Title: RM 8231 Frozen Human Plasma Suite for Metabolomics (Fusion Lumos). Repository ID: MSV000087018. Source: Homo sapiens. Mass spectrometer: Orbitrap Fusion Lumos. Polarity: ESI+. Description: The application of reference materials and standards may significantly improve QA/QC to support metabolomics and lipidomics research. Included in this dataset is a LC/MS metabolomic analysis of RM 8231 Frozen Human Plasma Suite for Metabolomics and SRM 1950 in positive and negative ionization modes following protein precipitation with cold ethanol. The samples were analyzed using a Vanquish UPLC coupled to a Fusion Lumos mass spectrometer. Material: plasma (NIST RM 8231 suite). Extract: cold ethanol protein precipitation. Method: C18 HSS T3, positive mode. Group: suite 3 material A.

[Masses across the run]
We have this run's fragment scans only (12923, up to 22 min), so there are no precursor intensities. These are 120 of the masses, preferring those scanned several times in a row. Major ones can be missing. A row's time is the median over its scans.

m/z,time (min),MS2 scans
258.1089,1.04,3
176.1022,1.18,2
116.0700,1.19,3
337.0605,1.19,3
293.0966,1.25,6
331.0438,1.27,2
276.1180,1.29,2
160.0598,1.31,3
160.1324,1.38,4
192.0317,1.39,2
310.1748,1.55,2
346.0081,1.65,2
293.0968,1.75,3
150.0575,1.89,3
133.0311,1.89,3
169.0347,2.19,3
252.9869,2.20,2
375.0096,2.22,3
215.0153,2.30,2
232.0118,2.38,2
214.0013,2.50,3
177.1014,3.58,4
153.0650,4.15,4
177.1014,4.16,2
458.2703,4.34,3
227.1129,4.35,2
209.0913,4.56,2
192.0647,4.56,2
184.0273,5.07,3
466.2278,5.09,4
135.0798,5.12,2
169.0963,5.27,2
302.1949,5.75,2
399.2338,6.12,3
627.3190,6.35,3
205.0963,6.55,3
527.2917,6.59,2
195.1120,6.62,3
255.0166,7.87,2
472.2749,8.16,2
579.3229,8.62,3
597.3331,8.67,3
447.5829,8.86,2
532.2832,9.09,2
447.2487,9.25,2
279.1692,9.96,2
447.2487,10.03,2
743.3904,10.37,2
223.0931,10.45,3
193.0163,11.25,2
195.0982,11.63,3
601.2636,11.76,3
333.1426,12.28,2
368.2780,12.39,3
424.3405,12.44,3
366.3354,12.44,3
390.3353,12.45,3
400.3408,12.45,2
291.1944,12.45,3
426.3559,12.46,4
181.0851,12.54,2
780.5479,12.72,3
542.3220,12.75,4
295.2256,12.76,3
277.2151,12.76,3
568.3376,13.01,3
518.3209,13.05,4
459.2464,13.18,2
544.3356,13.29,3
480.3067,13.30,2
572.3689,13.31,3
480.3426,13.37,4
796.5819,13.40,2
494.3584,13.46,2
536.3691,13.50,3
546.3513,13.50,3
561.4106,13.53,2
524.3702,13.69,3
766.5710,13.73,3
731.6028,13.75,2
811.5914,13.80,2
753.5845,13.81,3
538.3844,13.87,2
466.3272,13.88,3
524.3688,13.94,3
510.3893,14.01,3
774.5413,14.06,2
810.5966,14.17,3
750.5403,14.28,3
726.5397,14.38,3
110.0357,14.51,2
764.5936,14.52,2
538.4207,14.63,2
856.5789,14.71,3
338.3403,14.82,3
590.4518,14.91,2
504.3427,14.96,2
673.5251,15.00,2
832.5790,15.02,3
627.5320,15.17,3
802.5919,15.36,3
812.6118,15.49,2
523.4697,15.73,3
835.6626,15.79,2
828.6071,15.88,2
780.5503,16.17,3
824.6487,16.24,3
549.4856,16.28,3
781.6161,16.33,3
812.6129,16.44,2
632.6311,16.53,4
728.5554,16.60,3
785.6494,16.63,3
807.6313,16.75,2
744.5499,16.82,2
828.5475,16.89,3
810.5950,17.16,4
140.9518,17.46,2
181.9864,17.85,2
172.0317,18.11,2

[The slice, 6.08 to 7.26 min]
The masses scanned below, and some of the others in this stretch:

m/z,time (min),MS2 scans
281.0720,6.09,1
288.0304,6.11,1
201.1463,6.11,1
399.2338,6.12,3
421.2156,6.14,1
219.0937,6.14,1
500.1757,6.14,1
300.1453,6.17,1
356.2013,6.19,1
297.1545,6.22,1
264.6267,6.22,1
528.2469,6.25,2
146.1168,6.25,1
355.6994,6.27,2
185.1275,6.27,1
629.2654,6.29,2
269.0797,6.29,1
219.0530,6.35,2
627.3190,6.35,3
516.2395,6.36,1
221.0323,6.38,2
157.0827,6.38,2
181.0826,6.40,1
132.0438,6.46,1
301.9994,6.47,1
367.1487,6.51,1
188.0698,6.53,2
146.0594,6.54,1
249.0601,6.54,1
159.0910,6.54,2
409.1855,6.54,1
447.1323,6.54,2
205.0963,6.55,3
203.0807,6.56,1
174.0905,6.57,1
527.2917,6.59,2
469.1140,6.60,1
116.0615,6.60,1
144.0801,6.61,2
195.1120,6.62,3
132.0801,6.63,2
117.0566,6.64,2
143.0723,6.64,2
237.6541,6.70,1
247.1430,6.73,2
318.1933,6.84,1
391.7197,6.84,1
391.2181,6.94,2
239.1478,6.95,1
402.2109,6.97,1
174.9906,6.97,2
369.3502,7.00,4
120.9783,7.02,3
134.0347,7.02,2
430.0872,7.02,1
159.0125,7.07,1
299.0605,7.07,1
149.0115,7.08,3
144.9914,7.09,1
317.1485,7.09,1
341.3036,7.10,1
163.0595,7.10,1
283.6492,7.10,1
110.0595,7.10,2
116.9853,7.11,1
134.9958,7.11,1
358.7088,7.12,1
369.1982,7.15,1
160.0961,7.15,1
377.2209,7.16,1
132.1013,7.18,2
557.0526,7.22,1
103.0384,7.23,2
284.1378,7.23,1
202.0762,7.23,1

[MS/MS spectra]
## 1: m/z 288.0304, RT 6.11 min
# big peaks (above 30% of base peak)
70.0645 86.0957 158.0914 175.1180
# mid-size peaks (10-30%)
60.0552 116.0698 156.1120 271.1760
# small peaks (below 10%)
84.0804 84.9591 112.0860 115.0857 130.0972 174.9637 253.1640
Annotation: Fragments with one fitting formula: 86.0957 C5H12N+, 70.0645 C4H8N+. Possible markers: 86.0957 (leucine or isoleucine immonium), 70.0645 (proline immonium).

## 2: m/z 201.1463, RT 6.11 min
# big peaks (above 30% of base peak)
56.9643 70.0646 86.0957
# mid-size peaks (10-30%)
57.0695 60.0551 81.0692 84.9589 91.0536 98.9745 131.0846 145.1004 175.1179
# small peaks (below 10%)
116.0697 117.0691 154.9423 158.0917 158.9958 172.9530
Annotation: Fragments with one fitting formula: 158.0917 C6H12N3O2+, 81.0692 C6H9+, 57.0695 C4H9+.

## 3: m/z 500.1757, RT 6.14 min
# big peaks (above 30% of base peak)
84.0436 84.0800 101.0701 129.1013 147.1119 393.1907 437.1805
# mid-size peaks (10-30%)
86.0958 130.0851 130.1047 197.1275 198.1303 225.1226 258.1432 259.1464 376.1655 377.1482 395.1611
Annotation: Fragments with one fitting formula: 147.1119 C6H15N2O2+, 130.0851 C6H12NO2+, 129.1013 C6H13N2O+, 101.0701 C4H9N2O+, 86.0958 C5H12N+, 84.0800 C5H10N+, 84.0436 C4H6NO+. Possible markers: 84.0800 (lysine or pipecolate immonium), 84.0436 (glutamate or glutamine fragment).

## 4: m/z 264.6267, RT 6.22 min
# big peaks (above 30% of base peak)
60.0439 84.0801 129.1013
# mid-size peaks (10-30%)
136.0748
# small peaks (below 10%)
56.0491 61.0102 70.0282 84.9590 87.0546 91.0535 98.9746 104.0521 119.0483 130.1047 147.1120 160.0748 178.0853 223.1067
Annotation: Fragments with one fitting formula: 60.0439 C2H6NO+, 56.0491 C3H6N+.

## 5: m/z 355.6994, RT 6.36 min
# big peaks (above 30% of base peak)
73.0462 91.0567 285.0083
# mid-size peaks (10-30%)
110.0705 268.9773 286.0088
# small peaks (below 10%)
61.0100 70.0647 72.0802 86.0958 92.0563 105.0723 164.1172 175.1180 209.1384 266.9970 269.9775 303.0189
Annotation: Fragments with one fitting formula: 110.0705 C5H8N3+, 86.0958 C5H12N+. Possible markers: 110.0705 (histidine immonium).

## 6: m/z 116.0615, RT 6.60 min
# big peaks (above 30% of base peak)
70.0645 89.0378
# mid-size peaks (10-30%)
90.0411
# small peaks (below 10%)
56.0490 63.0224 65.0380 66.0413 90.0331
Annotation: Fragments with one fitting formula: 89.0378 C7H5+, 63.0224 C5H3+.

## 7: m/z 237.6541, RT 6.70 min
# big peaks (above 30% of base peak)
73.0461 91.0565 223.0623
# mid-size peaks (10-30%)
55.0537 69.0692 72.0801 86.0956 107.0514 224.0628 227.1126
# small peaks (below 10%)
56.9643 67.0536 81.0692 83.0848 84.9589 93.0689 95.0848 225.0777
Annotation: Unassigned.

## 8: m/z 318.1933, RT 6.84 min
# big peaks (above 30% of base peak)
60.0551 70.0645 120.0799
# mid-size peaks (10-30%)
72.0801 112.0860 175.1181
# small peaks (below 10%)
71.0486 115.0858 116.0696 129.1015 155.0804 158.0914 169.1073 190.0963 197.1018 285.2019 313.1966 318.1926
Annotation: Fragments with one fitting formula: 169.1073 C7H13N4O+, 158.0914 C6H12N3O2+, 155.0804 C7H11N2O2+, 129.1015 C6H13N2O+, 120.0799 C8H10N+, 116.0696 C5H10NO2+, 115.0858 C5H11N2O+, 112.0860 C5H10N3+, 72.0801 C4H10N+, 71.0486 C4H7O+, 70.0645 C4H8N+. Possible markers: 120.0799 (phenylalanine immonium), 70.0645 (proline immonium).

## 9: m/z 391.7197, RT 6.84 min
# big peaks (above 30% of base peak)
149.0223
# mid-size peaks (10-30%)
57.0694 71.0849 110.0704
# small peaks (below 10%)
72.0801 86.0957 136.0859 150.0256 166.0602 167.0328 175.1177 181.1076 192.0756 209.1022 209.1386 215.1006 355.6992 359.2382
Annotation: Fragments with one fitting formula: 136.0859 C7H10N3+, 110.0704 C5H8N3+, 86.0957 C5H12N+, 71.0849 C5H11+, 57.0694 C4H9+. Possible markers: 110.0704 (histidine immonium).

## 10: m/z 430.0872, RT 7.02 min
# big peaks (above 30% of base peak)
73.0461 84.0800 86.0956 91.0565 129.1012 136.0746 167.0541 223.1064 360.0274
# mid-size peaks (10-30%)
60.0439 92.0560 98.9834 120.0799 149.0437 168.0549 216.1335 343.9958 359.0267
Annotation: Fragments with one fitting formula: 149.0437 C5H9O5+, 136.0746 C8H10NO+, 129.1012 C6H13N2O+, 120.0799 C8H10N+, 86.0956 C5H12N+, 84.0800 C5H10N+, 60.0439 C2H6NO+. Possible markers: 136.0746 (tyrosine immonium), 120.0799 (phenylalanine immonium), 86.0956 (leucine or isoleucine immonium).

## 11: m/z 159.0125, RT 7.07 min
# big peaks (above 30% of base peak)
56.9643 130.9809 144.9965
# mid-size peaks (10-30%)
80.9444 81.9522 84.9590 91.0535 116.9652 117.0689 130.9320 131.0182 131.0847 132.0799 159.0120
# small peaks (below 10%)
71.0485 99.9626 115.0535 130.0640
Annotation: Losses from the precursor: CO to 131.0182, C2H4 to 130.9809, C3H6 to 116.9652.

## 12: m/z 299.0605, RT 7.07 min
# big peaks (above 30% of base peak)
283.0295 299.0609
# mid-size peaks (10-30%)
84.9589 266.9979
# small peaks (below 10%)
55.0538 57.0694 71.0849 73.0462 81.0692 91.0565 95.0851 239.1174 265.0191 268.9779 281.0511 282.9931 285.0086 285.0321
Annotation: Fragments with one fitting formula: 95.0851 C7H11+, 81.0692 C6H9+, 71.0849 C5H11+, 57.0694 C4H9+, 55.0538 C4H7+.

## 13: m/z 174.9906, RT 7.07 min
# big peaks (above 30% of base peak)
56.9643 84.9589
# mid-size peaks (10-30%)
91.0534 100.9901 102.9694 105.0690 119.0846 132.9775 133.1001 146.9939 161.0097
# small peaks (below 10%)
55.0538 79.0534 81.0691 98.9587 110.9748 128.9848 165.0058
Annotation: Losses from the precursor: C2H2O3 to 100.9901.

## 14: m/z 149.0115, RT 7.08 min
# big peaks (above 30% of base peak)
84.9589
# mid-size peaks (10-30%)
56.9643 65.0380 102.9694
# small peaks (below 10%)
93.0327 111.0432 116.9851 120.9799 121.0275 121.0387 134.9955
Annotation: Likely calcium adduct ion: CaC3H9O4+. A better scan would help confirm this. Estimated probability 0.94.

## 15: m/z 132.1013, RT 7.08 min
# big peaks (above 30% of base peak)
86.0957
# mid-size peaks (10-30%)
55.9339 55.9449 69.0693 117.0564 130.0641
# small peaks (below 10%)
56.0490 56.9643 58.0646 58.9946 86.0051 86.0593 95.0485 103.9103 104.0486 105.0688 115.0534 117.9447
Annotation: Tentatively Isoleucine, CCC(C)C(N)C(=O)O or a related isomer (C6H13NO2, [M+H]+). Estimated probability 0.53.
Peak assignments:
- 86.0957 C5H12N+
- 86.0593 C4H8NO+
- 69.0693 C5H9+
- 58.0646 C3H8N+

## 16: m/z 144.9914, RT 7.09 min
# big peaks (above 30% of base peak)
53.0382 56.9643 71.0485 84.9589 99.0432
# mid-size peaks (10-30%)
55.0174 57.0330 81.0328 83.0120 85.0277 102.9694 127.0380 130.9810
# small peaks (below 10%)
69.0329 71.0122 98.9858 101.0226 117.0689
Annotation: Fragments with one fitting formula: 83.0120 C4H3O2+, 71.0122 C3H3O2+.

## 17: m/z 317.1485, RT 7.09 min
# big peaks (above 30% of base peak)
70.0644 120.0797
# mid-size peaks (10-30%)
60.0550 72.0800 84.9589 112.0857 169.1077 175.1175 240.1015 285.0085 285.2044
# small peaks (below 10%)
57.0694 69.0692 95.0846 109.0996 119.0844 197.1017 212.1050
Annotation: Fragments with one fitting formula: 120.0797 C8H10N+, 119.0844 C9H11+, 112.0857 C5H10N3+, 95.0846 C7H11+, 72.0800 C4H10N+, 70.0644 C4H8N+, 69.0692 C5H9+, 57.0694 C4H9+. Possible markers: 120.0797 (phenylalanine immonium), 70.0644 (proline immonium).

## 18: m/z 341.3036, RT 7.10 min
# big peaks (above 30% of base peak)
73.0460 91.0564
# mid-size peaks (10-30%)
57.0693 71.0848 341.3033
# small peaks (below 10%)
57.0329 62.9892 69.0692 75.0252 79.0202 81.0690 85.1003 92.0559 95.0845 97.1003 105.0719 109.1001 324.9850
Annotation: The ion is C21H41O3+. A better scan would help confirm this. Much of the strong signal is not assigned to this ion.

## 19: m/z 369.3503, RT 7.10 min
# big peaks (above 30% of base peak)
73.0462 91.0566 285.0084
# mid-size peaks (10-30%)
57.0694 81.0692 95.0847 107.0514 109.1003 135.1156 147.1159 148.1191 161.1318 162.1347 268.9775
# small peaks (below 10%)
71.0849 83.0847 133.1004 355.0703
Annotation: The ion is C27H45+. A better scan would help confirm this. Much of the strong signal is not assigned to this ion.

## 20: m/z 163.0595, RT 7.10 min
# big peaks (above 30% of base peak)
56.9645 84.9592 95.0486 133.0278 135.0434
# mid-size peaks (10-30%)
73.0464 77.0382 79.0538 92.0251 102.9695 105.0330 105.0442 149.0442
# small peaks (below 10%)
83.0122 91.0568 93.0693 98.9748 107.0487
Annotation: Best ion formula, uncertain: C6H11O5+. Much of the strong signal is not assigned to this ion.

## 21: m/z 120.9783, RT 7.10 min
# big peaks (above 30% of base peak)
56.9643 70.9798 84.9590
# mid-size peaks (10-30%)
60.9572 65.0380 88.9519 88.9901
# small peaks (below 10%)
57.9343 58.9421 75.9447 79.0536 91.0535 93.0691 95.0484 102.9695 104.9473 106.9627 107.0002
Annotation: Losses from the precursor: CH4O to 88.9519, C2H4O2 to 60.9572.

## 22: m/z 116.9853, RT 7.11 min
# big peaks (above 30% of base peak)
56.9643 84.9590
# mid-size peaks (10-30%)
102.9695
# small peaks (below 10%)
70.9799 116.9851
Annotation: Likely inorganic or metal-containing ion. Estimated probability 0.80.

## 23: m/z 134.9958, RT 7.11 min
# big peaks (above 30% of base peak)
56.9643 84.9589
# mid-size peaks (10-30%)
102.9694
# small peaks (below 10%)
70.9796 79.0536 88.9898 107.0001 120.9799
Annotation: Likely calcium adduct ion: CaC2H7O4+. Estimated probability 0.78.

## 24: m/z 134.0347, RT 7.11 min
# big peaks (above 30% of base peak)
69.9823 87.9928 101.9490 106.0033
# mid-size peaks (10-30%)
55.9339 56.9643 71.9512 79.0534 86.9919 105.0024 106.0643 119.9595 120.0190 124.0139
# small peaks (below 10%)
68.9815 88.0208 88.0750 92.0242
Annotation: Losses from the precursor: C2H4 to 106.0033, C2H6O to 87.9928. Fragments with one fitting formula: 79.0534 C6H7+.

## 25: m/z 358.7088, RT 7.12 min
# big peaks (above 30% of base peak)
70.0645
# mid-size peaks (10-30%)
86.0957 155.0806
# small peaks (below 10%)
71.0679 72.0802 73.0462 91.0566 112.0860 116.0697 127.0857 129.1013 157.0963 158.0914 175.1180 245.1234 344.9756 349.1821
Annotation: Fragments with one fitting formula: 158.0914 C6H12N3O2+, 155.0806 C7H11N2O2+, 129.1013 C6H13N2O+, 127.0857 C6H11N2O+, 86.0957 C5H12N+, 72.0802 C4H10N+, 70.0645 C4H8N+. Possible markers: 86.0957 (leucine or isoleucine immonium), 70.0645 (proline immonium).

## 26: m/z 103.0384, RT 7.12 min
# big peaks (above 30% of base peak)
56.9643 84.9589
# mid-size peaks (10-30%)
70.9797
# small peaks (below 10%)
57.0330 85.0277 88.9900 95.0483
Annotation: Best ion formula, uncertain: C4H7O3+. The call may need more than this one scan. Much of the strong signal is not assigned to this ion.

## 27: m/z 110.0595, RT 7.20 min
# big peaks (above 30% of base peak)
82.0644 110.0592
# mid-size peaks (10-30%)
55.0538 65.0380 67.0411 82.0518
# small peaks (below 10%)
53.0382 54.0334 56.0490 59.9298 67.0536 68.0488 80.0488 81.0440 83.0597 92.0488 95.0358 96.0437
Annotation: Ion C6H8NO+, likely [M+H]+ of C6H7NO; structure open. Estimated probability 0.74.
Peak assignments:
- 110.0592 C6H8NO+ precursor
- 96.0437 C5H6NO+
- 95.0358 C5H5NO+•
- 92.0488 C6H6N+
- 82.0644 C5H8N+
- 80.0488 C5H6N+
- 68.0488 C4H6N+
- 67.0536 C5H7+
- 65.0380 C5H5+
- 56.0490 C3H6N+
- 55.0538 C4H7+
- 54.0334 C3H4N+
- 53.0382 C4H5+

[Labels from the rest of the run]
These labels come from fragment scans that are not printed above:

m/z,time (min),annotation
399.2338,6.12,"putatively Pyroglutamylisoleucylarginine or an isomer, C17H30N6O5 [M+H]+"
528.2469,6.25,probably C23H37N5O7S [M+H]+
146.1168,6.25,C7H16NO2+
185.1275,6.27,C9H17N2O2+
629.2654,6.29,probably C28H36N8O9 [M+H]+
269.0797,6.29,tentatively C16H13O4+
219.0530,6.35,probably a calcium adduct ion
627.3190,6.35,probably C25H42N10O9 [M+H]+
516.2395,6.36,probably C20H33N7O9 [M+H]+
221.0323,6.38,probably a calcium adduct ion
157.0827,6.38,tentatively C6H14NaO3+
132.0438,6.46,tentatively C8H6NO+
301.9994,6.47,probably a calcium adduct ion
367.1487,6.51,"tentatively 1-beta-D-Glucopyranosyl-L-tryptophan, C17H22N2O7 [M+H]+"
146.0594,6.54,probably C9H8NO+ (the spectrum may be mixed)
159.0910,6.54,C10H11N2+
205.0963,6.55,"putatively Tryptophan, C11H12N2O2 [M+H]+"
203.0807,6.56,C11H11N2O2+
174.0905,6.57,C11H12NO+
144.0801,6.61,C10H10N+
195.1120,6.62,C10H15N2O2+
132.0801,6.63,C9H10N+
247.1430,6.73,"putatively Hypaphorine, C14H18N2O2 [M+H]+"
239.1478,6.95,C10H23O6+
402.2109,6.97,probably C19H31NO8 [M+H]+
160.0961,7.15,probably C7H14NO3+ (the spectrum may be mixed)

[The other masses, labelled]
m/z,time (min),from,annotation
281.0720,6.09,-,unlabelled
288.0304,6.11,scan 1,unlabelled
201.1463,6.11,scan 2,unlabelled
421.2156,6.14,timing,probably [M+Na]+ of the molecule that gives 399.2338 (putatively Pyroglutamylisoleucylarginine or an isomer)
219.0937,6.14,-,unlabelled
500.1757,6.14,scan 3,unlabelled
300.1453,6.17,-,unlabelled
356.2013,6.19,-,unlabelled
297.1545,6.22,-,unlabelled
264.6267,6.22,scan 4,unlabelled
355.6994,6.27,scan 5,unlabelled
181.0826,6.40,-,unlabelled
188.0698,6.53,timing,probably [M+H-NH3]+ of the molecule that gives 205.0963 (putatively Tryptophan)
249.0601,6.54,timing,probably [M+2Na-H]+ of the molecule that gives 205.0963 (putatively Tryptophan)
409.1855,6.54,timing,probably [2M+H]+ of the molecule that gives 205.0963 (putatively Tryptophan)
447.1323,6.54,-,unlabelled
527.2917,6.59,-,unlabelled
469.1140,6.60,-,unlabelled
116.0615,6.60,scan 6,unlabelled
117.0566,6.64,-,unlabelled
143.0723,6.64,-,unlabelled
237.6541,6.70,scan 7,unlabelled
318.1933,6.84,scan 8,unlabelled
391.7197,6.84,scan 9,unlabelled
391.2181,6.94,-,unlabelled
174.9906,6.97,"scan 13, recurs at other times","unlabelled (perhaps background, or a peak's tail)"
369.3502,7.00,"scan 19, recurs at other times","probably C27H45+ (the spectrum may be mixed) (perhaps background, or a peak's tail)"
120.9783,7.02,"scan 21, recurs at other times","unlabelled (perhaps background, or a peak's tail)"
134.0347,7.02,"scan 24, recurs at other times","unlabelled (perhaps background, or a peak's tail)"
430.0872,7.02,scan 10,unlabelled
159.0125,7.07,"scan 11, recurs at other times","unlabelled (perhaps background, or a peak's tail)"
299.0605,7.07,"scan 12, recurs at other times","unlabelled (perhaps background, or a peak's tail)"
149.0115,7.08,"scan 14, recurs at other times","probably a calcium adduct ion (perhaps background, or a peak's tail)"
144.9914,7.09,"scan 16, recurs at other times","unlabelled (perhaps background, or a peak's tail)"
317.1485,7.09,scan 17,unlabelled
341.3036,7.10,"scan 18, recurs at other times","probably C21H41O3+ (the spectrum may be mixed) (perhaps background, or a peak's tail)"
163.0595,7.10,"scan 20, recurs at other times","tentatively C6H11O5+ (the spectrum may be mixed) (perhaps background, or a peak's tail)"
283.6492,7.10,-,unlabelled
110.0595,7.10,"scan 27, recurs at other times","probably C6H7NO [M+H]+ (perhaps background, or a peak's tail)"
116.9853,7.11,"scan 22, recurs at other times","probably an inorganic or metal-containing ion (perhaps background, or a peak's tail)"
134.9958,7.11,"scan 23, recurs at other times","probably a calcium adduct ion (perhaps background, or a peak's tail)"
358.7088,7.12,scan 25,unlabelled
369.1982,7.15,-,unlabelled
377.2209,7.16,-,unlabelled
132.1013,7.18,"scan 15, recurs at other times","tentatively Isoleucine or an isomer, C6H13NO2 [M+H]+ (perhaps background, or a peak's tail)"
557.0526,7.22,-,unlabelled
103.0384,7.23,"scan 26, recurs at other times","tentatively C4H7O3+ (the spectrum may be mixed) (perhaps background, or a peak's tail)"
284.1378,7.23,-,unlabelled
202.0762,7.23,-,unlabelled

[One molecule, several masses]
- At 6.12 min, 2 masses probably come from one molecule, putatively Pyroglutamylisoleucylarginine or an isomer (C17H30N6O5): 399.2338 [M+H]+ and 421.2156 [M+Na]+.
- At 6.55 min, 4 masses probably come from one molecule, putatively Tryptophan (C11H12N2O2): 205.0963 [M+H]+, 249.0601 [M+2Na-H]+, 409.1855 [2M+H]+ and 188.0698 [M+H-NH3]+.